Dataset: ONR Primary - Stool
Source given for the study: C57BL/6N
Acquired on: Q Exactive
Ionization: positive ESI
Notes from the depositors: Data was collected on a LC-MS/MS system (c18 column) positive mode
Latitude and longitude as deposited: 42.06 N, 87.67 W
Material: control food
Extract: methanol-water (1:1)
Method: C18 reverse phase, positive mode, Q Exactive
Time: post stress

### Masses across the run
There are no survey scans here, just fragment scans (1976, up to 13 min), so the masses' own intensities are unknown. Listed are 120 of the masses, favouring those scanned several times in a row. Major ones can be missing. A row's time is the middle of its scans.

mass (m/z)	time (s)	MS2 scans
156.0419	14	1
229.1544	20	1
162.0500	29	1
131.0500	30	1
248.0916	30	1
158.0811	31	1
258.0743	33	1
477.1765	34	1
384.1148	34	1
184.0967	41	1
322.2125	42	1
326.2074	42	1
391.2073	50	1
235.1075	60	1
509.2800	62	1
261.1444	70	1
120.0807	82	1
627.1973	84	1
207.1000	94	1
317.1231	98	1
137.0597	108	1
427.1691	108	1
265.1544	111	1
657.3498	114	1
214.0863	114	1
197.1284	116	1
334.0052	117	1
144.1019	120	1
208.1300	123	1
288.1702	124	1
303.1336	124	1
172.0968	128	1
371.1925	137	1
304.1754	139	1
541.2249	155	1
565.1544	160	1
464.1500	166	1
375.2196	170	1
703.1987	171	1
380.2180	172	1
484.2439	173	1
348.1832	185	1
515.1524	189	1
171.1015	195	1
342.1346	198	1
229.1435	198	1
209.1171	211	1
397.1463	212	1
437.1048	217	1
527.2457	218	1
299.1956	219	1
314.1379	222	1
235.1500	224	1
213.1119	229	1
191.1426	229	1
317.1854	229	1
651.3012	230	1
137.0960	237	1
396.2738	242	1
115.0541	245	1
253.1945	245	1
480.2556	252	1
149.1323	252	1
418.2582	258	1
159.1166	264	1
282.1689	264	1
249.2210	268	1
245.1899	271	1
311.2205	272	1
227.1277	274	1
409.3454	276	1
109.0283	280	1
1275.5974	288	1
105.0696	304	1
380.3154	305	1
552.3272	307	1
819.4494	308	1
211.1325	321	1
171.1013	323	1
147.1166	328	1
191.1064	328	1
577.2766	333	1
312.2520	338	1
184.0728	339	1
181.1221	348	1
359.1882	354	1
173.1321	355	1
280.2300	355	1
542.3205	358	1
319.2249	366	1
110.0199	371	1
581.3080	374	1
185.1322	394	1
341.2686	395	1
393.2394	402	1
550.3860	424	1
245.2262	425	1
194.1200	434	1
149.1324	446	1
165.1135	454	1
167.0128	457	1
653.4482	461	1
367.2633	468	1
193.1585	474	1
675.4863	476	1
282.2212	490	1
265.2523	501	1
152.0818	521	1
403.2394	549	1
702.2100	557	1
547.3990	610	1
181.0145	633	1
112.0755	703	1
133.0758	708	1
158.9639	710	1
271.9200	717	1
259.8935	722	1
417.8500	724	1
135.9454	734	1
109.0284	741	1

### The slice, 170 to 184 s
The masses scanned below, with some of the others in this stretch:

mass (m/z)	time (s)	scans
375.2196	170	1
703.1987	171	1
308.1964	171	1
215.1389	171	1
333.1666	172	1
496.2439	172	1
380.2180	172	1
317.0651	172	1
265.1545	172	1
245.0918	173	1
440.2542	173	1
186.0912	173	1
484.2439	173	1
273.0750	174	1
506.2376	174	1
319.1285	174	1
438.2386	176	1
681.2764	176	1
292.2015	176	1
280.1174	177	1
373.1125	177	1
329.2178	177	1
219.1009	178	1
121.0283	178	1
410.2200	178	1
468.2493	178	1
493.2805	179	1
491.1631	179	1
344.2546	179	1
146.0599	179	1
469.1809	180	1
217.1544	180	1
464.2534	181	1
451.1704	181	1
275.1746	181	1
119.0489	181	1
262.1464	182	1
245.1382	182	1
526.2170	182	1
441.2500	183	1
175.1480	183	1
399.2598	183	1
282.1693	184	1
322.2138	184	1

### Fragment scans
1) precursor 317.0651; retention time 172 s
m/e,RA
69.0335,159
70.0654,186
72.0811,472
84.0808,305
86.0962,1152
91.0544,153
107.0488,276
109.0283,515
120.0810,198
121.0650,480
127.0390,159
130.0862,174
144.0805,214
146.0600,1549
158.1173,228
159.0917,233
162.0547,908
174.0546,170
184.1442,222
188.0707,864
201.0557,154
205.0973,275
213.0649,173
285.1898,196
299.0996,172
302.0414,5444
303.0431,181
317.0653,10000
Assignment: Small ions: 121.0650 C8H9O+, 109.0283 C6H5O2+, 107.0488 C7H7O+, 86.0962 C5H12N+, 84.0808 C5H10N+, 72.0811 C4H10N+. Commonly read as 86.0962 (leucine or isoleucine immonium), though other structures fit. No confident formula. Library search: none.

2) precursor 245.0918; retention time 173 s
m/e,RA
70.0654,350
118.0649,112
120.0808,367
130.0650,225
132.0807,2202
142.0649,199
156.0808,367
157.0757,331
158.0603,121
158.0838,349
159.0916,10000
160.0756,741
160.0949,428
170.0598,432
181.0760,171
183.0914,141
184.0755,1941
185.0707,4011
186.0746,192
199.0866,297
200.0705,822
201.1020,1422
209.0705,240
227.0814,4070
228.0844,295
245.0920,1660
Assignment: Ion formula C13H13N2O3+; adduct and structure open. Confidence 1.00.
Peaks: 132.0807 C9H10N+ | 159.0916 C10H11N2+ (loss of C3H2O3) | 160.0756 C10H10NO+ (loss of C3H3NO2) | 170.0598 C11H8NO+ (loss of C2H5NO2) | 184.0755 C12H10NO+ (loss of CH3NO2) | 185.0707 C11H9N2O+ (loss of C2H4O2) | 200.0705 C12H10NO2+ (loss of CH3NO) | 201.1020 C12H13N2O+ (loss of CO2) | 227.0814 C13H11N2O2+ (loss of H2O) | 245.0920 C13H13N2O3+ precursor

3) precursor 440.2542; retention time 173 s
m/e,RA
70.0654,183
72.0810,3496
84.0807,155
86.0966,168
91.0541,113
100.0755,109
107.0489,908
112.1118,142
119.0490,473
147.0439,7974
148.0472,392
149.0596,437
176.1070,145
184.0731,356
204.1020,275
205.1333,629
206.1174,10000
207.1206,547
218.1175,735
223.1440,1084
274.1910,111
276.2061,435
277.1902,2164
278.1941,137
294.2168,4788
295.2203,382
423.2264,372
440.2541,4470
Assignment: Level 3: related to the [M+H]+ ion of Dicoumaroyl Spermidine, O=C(C=Cc1ccc(O)cc1)NCCCCNCCCNC(=O)C=Cc1ccc(O)cc1, with +H2 (+2.0157 Da). So [M+H]+ of C25H33N3O4. Reads as two more hydrogens (a reduced form). The formula is firmer than the structure.
Peaks: 72.0810 C4H10N+ | 119.0490 C8H7O+ | 147.0439 C9H7O2+ | 149.0596 C9H9O2+ | 204.1020 C12H14NO2+ | 205.1333 C12H17N2O+ | 206.1174 C12H16NO2+ | 223.1440 C12H19N2O2+ | 274.1910 C16H24N3O+ | 276.2061 C16H26N3O+ | 277.1902 C16H25N2O2+ | 294.2168 C16H28N3O2+ | 423.2264 C25H31N2O4+ (loss of NH3) | 440.2541 C25H34N3O4+ precursor

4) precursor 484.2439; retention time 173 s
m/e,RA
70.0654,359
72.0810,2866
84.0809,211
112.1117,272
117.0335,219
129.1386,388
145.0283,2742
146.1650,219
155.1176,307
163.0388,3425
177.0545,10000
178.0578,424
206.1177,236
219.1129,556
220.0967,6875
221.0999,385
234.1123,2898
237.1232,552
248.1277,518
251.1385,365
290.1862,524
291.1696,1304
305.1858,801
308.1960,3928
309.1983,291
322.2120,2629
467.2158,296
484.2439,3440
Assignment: C26H33N3O6, [M+H]+: Caffeoyl,feruloyl-spermidine or an isomer (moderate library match). COc1cc(C=CC(=O)NCCCCNCCCNC(=O)C=Cc2ccc(O)c(O)c2)ccc1O.
Peaks: 163.0388 C9H7O3+ | 177.0545 C10H9O3+ | 220.0967 C12H14NO3+ | 248.1277 C14H18NO3+ | 291.1696 C16H23N2O3+ | 308.1960 C16H26N3O3+ | 322.2120 C17H28N3O3+ | 484.2439 C26H34N3O6+ precursor

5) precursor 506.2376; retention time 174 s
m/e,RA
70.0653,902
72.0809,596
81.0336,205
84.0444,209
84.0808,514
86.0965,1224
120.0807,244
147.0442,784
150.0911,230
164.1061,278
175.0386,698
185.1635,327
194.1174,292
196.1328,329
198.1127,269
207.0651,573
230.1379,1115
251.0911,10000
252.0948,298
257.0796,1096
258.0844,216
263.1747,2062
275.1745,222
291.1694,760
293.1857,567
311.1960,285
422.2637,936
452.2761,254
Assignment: Tentative composition C26H36NO9+. Confidence 0.55.
Peaks: 70.0653 C4H8N+ | 72.0809 C4H10N+ | 84.0808 C5H10N+ | 86.0965 C5H12N+ | 147.0442 C9H7O2+ | 175.0386 C10H7O3+ | 207.0651 C11H11O4+ | 230.1379 C11H20NO4+ | 251.0911 C13H15O5+ | 257.0796 C15H13O4+

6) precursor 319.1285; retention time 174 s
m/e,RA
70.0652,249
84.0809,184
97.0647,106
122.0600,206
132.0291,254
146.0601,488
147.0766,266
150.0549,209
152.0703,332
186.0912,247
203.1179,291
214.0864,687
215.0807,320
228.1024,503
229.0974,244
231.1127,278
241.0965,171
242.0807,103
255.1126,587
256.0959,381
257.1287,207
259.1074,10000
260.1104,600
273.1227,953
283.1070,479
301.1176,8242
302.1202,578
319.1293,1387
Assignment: Ion formula C16H19N2O5+; adduct and structure open. Confidence 0.99.
Peaks: 146.0601 C9H8NO+ | 214.0864 C13H12NO2+ | 228.1024 C14H14NO2+ (loss of C2H5NO3) | 255.1126 C15H15N2O2+ (loss of CH2O2 + H2O) | 259.1074 C14H15N2O3+ (loss of C2H4O2) | 273.1227 C15H17N2O3+ (loss of CH2O2) | 283.1070 C16H15N2O3+ (loss of 2 H2O) | 301.1176 C16H17N2O4+ (loss of H2O) | 319.1293 C16H19N2O5+ precursor

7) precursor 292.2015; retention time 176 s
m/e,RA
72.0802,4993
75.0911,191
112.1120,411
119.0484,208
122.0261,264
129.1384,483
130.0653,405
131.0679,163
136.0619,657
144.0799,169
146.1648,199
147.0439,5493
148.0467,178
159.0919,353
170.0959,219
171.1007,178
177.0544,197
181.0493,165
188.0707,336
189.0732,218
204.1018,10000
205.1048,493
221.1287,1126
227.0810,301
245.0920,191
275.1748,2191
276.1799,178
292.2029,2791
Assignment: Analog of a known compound (NCCCCNCCCNC(=O)C=Cc1ccccc1); mass difference +15.9949, +O. So [M+H]+ of C16H25N3O2. Probably an extra oxygen (hydroxylated or oxidized form); the site is not known. The link is tentative.
Peaks: 72.0802 C4H10N+ | 112.1120 C7H14N+ | 119.0484 C8H7O+ | 147.0439 C9H7O2+ | 204.1018 C12H14NO2+ (loss of C4H12N2) | 221.1287 C12H17N2O2+ (loss of C4H9N) | 275.1748 C16H23N2O2+ (loss of NH3) | 292.2029 C16H26N3O2+ precursor

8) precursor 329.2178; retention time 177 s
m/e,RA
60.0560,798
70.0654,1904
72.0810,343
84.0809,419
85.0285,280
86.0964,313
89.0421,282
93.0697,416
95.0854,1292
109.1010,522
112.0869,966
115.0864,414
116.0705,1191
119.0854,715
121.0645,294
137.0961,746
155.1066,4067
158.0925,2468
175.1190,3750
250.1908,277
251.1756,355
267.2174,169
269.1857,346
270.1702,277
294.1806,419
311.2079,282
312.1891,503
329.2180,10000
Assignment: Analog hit: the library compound | CCCC=CC(=O)NC(CCCNC(=N)N)C(=O)O | [M+H]+ | delta +58.0419 | +C3H6O. That gives C15H28N4O4 ([M+H]+). The link is tentative.
Peaks: 70.0654 C4H8N+ | 72.0810 C4H10N+ | 84.0809 C5H10N+ | 86.0964 C5H12N+ | 112.0869 C5H10N3+ | 115.0864 C5H11N2O+ | 116.0705 C5H10NO2+ | 137.0961 C9H13O+ | 155.1066 C9H15O2+ | 158.0925 C6H12N3O2+ | 175.1190 C6H15N4O2+ | 251.1756 C14H23N2O2+ (loss of CH6N2O2) | 269.1857 C14H25N2O3+ (loss of CH4N2O) | 270.1702 C14H24NO4+ (loss of CH5N3) | 311.2079 C15H27N4O3+ (loss of H2O) | 329.2180 C15H29N4O4+ precursor

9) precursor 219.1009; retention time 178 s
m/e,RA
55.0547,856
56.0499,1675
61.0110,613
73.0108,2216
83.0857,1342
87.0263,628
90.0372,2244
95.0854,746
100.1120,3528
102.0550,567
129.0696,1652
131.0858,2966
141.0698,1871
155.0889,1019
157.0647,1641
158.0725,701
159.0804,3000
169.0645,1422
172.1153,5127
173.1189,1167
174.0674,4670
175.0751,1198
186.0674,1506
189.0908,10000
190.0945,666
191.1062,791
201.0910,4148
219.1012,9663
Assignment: Ion formula C13H15O3+; adduct and structure open. Confidence 1.00.
Peaks: 55.0547 C4H7+ | 83.0857 C6H11+ | 95.0854 C7H11+ | 129.0696 C10H9+ (loss of C3H6O3) | 131.0858 C10H11+ (loss of C3H4O3) | 141.0698 C11H9+ (loss of C2H6O3) | 157.0647 C11H9O+ (loss of C2H6O2) | 159.0804 C11H11O+ (loss of C2H4O2) | 169.0645 C12H9O+ | 174.0674 C11H10O2+• | 175.0751 C11H11O2+ (loss of C2H4O) | 186.0674 C12H10O2+• | 189.0908 C12H13O2+ (loss of CH2O) | 191.1062 C12H15O2+ (loss of CO) | 201.0910 C13H13O2+ (loss of H2O) | 219.1012 C13H15O3+ precursor
Candidates for C13H16O4 [M+H-H2O]+, with the chance of each: CC(=O)c1ccc2c(c1)C(O)C(C(C)(C)O)O2 (0.23) | not listed (0.77)

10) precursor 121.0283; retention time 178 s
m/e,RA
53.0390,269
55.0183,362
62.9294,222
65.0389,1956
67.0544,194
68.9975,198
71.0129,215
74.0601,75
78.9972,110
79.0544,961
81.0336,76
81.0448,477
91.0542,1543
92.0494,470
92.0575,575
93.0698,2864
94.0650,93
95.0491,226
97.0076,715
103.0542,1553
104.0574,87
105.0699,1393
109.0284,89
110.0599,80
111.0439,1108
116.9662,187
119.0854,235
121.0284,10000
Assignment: Ion formula C7H5O2+; adduct and structure open. Possibly formed in the source.

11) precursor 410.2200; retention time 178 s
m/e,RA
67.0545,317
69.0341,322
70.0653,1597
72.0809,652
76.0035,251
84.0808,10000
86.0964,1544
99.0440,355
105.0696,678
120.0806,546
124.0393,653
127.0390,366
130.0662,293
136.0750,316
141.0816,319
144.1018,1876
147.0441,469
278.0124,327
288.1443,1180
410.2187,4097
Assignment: Candidate ion formulas, none certain: C18H36NO7S+ 0.53. Assuming C18H36NO7S+: peaks explained: 288.1443 C13H22NO6+, 147.0441 C9H7O2+, 105.0696 C8H9+. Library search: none.

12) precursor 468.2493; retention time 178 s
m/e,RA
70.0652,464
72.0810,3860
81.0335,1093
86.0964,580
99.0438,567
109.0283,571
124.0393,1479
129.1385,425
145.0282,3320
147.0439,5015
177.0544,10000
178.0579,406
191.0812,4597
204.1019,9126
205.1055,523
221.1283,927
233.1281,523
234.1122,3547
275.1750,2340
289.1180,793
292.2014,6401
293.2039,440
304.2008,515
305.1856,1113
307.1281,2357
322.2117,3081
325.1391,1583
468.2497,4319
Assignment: Likely formula C26H33N3O5 ([M+H]+, ion C26H34N3O5+). Confidence 0.96.
Peaks: 70.0652 C4H8N+ | 72.0810 C4H10N+ | 81.0335 C5H5O+ | 86.0964 C5H12N+ | 99.0438 C5H7O2+ | 109.0283 C6H5O2+ | 124.0393 C6H6NO2+ | 129.1385 C7H17N2+ | 145.0282 C9H5O2+ | 147.0439 C9H7O2+ | 177.0544 C10H9O3+ | 191.0812 C10H11N2O2+ | 204.1019 C12H14NO2+ | 221.1283 C12H17N2O2+ | 233.1281 C13H17N2O2+ | 234.1122 C13H16NO3+ | 275.1750 C16H23N2O2+ | 289.1180 C15H17N2O4+ | 292.2014 C16H26N3O2+ | 304.2008 C17H26N3O2+ | 305.1856 C17H25N2O3+ | 307.1281 C15H19N2O5+ | 322.2117 C17H28N3O3+ | 468.2497 C26H34N3O5+ precursor
Candidates for C26H33N3O5 [M+H]+, with the chance of each: COc1cc(C=CC(=O)N(CCCCN)CCCNC(=O)C=Cc2ccc(O)cc2)ccc1O (0.08) | COc1cc(C=CC(=O)NCCCNCCCCNC(=O)C=Cc2ccc(O)cc2)ccc1O (0.06) | COc1cc(C=CC(=O)NCCCCNCCCNC(=O)C=Cc2ccc(O)cc2)ccc1O (0.06) | COc1cc(C=CC(=O)NCCCN(CCCCN)C(=O)C=Cc2ccc(O)cc2)ccc1O (0.03) | not listed (0.77)

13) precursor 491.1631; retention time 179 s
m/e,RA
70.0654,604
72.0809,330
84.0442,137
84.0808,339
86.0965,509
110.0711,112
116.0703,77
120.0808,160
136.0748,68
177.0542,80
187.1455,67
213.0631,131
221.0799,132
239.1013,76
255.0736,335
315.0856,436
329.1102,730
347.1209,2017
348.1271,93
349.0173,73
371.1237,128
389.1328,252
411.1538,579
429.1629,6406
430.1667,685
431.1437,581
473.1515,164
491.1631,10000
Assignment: Neutral losses: C6H10O5 to 329.1102. Small ions: 86.0965 C5H12N+, 84.0808 C5H10N+, 72.0809 C4H10N+, 70.0654 C4H8N+. No confident formula. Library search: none.

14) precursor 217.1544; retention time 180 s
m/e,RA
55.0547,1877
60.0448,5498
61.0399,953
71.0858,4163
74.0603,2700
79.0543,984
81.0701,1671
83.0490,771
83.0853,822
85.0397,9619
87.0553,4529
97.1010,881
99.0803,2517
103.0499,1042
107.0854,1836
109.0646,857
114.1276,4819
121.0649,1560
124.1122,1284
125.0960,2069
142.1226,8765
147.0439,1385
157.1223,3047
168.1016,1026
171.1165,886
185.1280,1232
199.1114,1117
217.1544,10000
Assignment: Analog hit: prima-1 | O=C1C2CCN(CC2)C1(CO)CO | [M+NH4]+ | delta +14.0157 | +CH2. Likely C10H17NO3, observed as [M+NH4]+. Probably one more CH2 (methylated form or homolog); the site is not known. The formula is firmer than the structure.
Peaks: 55.0547 C4H7+ | 60.0448 C2H6NO+ | 71.0858 C5H11+ | 74.0603 C3H8NO+ | 79.0543 C6H7+ | 81.0701 C6H9+ | 83.0490 C5H7O+ | 83.0853 C6H11+ | 85.0397 C3H5N2O+ | 87.0553 C3H7N2O+ | 97.1010 C7H13+ | 99.0803 C6H11O+ | 103.0499 C3H7N2O2+ | 107.0854 C8H11+ | 114.1276 C7H16N+ | 124.1122 C8H14N+ (loss of C2H7NO3) | 125.0960 C8H13O+ (loss of C2H8N2O2) | 142.1226 C8H16NO+ (loss of C2H5NO2) | 157.1223 C9H17O2+ (loss of CH4N2O) | 168.1016 C9H14NO2+ | 185.1280 C9H17N2O2+ (loss of CH4O) | 217.1544 C10H21N2O3+ precursor

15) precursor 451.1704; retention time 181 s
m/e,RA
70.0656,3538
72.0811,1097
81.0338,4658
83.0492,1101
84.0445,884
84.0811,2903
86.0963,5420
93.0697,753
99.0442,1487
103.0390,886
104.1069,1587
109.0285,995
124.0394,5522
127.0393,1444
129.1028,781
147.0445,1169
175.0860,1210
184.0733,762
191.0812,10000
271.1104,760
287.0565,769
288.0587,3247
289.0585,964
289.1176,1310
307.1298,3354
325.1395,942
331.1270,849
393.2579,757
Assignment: Neutral losses: C6H10O5 to 289.1176. Candidate ion formulas, none certain: C21H27N2O9+ 0.71. If right, neutral C21H26N2O9, [M+H]+. Assuming C21H27N2O9+: assigned product ions: 325.1395 C15H21N2O6+, 307.1298 C15H19N2O5+, 289.1176 C15H17N2O4+, 271.1104 C20H15O+, 191.0812 C10H11N2O2+, 175.0860 C10H11N2O+, 147.0445 C9H7O2+, 129.1028 C6H13N2O+, 127.0393 C6H7O3+, 124.0394 C6H6NO2+, 109.0285 C6H5O2+, 104.1069 C5H14NO+, 103.0390 C4H7O3+, 99.0442 C5H7O2+, 93.0697 C7H9+, 86.0963 C5H12N+, 84.0811 C5H10N+, 84.0445 C4H6NO+, 83.0492 C5H7O+, 81.0338 C5H5O+, 72.0811 C4H10N+, 70.0656 C4H8N+. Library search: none.

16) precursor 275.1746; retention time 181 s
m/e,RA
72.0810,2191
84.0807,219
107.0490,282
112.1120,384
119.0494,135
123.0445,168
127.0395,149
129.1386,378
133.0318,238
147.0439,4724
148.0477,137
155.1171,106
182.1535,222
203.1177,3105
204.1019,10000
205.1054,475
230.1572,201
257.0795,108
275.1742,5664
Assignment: Comes out with scan 7, and the two masses fit one molecule, C16H25N3O2, as [M+H]+ there and [M+H-NH3]+ here. Going by this scan only: Likely O=C(C=Cc1ccc(O)cc1)NCCCN1CCCC1 (C16H22N2O2, [M+H]+). Confidence 0.73.
Peaks: 72.0810 C4H10N+ (*N1CCCC1) | 147.0439 C9H7O2+ coumaroyl acylium | 203.1177 C12H15N2O+ (loss of C4H8O) | 204.1019 C12H14NO2+ (*CCCNC(=O)C=Cc1ccc(O)cc1) | 275.1742 C16H23N2O2+ precursor
Candidates for C16H22N2O2 [M+H]+, with the chance of each: O=C(C=Cc1ccc(O)cc1)NCCCN1CCCC1 (0.73) | not listed (0.27)

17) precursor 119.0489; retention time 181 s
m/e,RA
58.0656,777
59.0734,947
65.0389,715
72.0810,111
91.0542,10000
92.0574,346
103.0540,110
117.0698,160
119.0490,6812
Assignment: Ion formula C8H7O+; adduct and structure open. Confidence 1.00.
Peaks: 65.0389 C5H5+ (loss of C3H2O) | 91.0542 C7H7+ (loss of CO) | 119.0490 C8H7O+ precursor
Candidates, with the chance of each: Phenylacetic acid, O=C(O)Cc1ccccc1 as [M+H-H2O]+ (0.18) | Benzofuran, c1ccc2occc2c1 as [M+H]+ (0.07) | 2-[(E)-but-1-en-3-ynyl]furan, C#CC=Cc1ccco1 as [M+H]+ (0.04) | not listed (0.71)

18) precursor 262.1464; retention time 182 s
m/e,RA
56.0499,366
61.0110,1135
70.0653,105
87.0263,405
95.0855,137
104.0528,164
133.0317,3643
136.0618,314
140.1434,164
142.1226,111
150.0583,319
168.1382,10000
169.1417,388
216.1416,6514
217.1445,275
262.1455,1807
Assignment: Likely formula C12H23NO3S ([M+H]+, ion C12H24NO3S+). Confidence 0.99.
Peaks: 61.0110 C2H5S+ | 87.0263 C4H7S+ | 133.0317 C5H9O2S+ | 168.1382 C10H18NO+ (loss of C2H6O2S) | 216.1416 C11H22NOS+ (loss of CH2O2) | 262.1455 C12H24NO3S+ precursor
Candidates for C12H23NO3S [M+H]+, with the chance of each: CCCCCC(=O)CNC(CCSC)C(=O)O (in silico) (0.21) | not listed (0.79)

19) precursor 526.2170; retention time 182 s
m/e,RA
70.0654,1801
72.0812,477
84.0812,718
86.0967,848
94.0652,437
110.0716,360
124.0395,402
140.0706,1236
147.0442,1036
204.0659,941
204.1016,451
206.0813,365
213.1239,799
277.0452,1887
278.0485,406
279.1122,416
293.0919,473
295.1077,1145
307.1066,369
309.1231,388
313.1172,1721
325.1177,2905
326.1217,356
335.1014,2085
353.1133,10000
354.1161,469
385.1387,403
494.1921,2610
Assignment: Tentative composition C27H32N3O8+. Confidence 0.66.
Peaks: 70.0654 C4H8N+ | 72.0812 C4H10N+ | 84.0812 C5H10N+ | 86.0967 C5H12N+ | 94.0652 C6H8N+ | 124.0395 C6H6NO2+ | 140.0706 C7H10NO2+ | 147.0442 C9H7O2+ | 204.0659 C11H10NO3+ | 204.1016 C12H14NO2+ | 213.1239 C10H17N2O3+ | 277.0452 C12H9N2O6+ | 279.1122 C17H15N2O2+ | 293.0919 C17H13N2O3+ | 295.1077 C17H15N2O3+ | 313.1172 C17H17N2O4+ | 325.1177 C18H17N2O4+ | 335.1014 C19H15N2O4+ | 353.1133 C19H17N2O5+ | 385.1387 C20H21N2O6+ | 494.1921 C26H28N3O7+ (loss of CH4O)

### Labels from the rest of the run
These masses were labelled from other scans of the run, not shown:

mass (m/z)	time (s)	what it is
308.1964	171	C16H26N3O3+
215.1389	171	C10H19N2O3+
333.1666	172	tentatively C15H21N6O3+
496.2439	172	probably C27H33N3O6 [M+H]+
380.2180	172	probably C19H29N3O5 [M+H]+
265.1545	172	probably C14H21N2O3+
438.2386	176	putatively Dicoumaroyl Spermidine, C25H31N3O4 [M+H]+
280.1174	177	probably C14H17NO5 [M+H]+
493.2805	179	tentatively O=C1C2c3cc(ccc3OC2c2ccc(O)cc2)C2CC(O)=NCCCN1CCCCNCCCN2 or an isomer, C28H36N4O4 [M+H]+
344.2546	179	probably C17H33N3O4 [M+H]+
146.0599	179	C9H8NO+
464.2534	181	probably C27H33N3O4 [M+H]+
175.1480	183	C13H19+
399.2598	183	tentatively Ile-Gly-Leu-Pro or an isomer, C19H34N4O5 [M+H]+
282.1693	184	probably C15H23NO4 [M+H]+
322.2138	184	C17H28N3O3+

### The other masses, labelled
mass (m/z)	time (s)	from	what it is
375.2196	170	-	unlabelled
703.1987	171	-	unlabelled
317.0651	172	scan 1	unlabelled
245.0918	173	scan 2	C13H13N2O3+
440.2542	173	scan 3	probably C25H33N3O4 [M+H]+
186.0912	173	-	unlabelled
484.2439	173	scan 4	tentatively Caffeoyl,feruloyl-spermidine or an isomer, C26H33N3O6 [M+H]+
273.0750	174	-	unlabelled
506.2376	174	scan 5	tentatively C26H36NO9+
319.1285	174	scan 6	C16H19N2O5+
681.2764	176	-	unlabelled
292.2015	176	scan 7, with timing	probably [M+NH4]+ of the molecule that gives 275.1746 (likely O=C(C=Cc1ccc(O)cc1)NCCCN1CCCC1)
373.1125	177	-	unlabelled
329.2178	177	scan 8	probably C15H28N4O4 [M+H]+
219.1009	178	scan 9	C13H15O3+
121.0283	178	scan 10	probably C7H5O2+
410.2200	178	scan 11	unlabelled
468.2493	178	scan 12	probably C26H33N3O5 [M+H]+
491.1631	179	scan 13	unlabelled
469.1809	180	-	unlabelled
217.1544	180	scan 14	probably C10H17NO3 [M+NH4]+
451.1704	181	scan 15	unlabelled
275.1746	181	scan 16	likely O=C(C=Cc1ccc(O)cc1)NCCCN1CCCC1, C16H22N2O2 [M+H]+
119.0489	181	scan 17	C8H7O+
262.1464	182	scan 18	probably C12H23NO3S [M+H]+
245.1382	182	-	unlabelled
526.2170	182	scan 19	tentatively C27H32N3O8+
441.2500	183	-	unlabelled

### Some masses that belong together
- At 181 s, 2 masses probably come from one molecule, likely O=C(C=Cc1ccc(O)cc1)NCCCN1CCCC1 (C16H22N2O2): 275.1746 [M+H]+ and 292.2015 [M+NH4]+.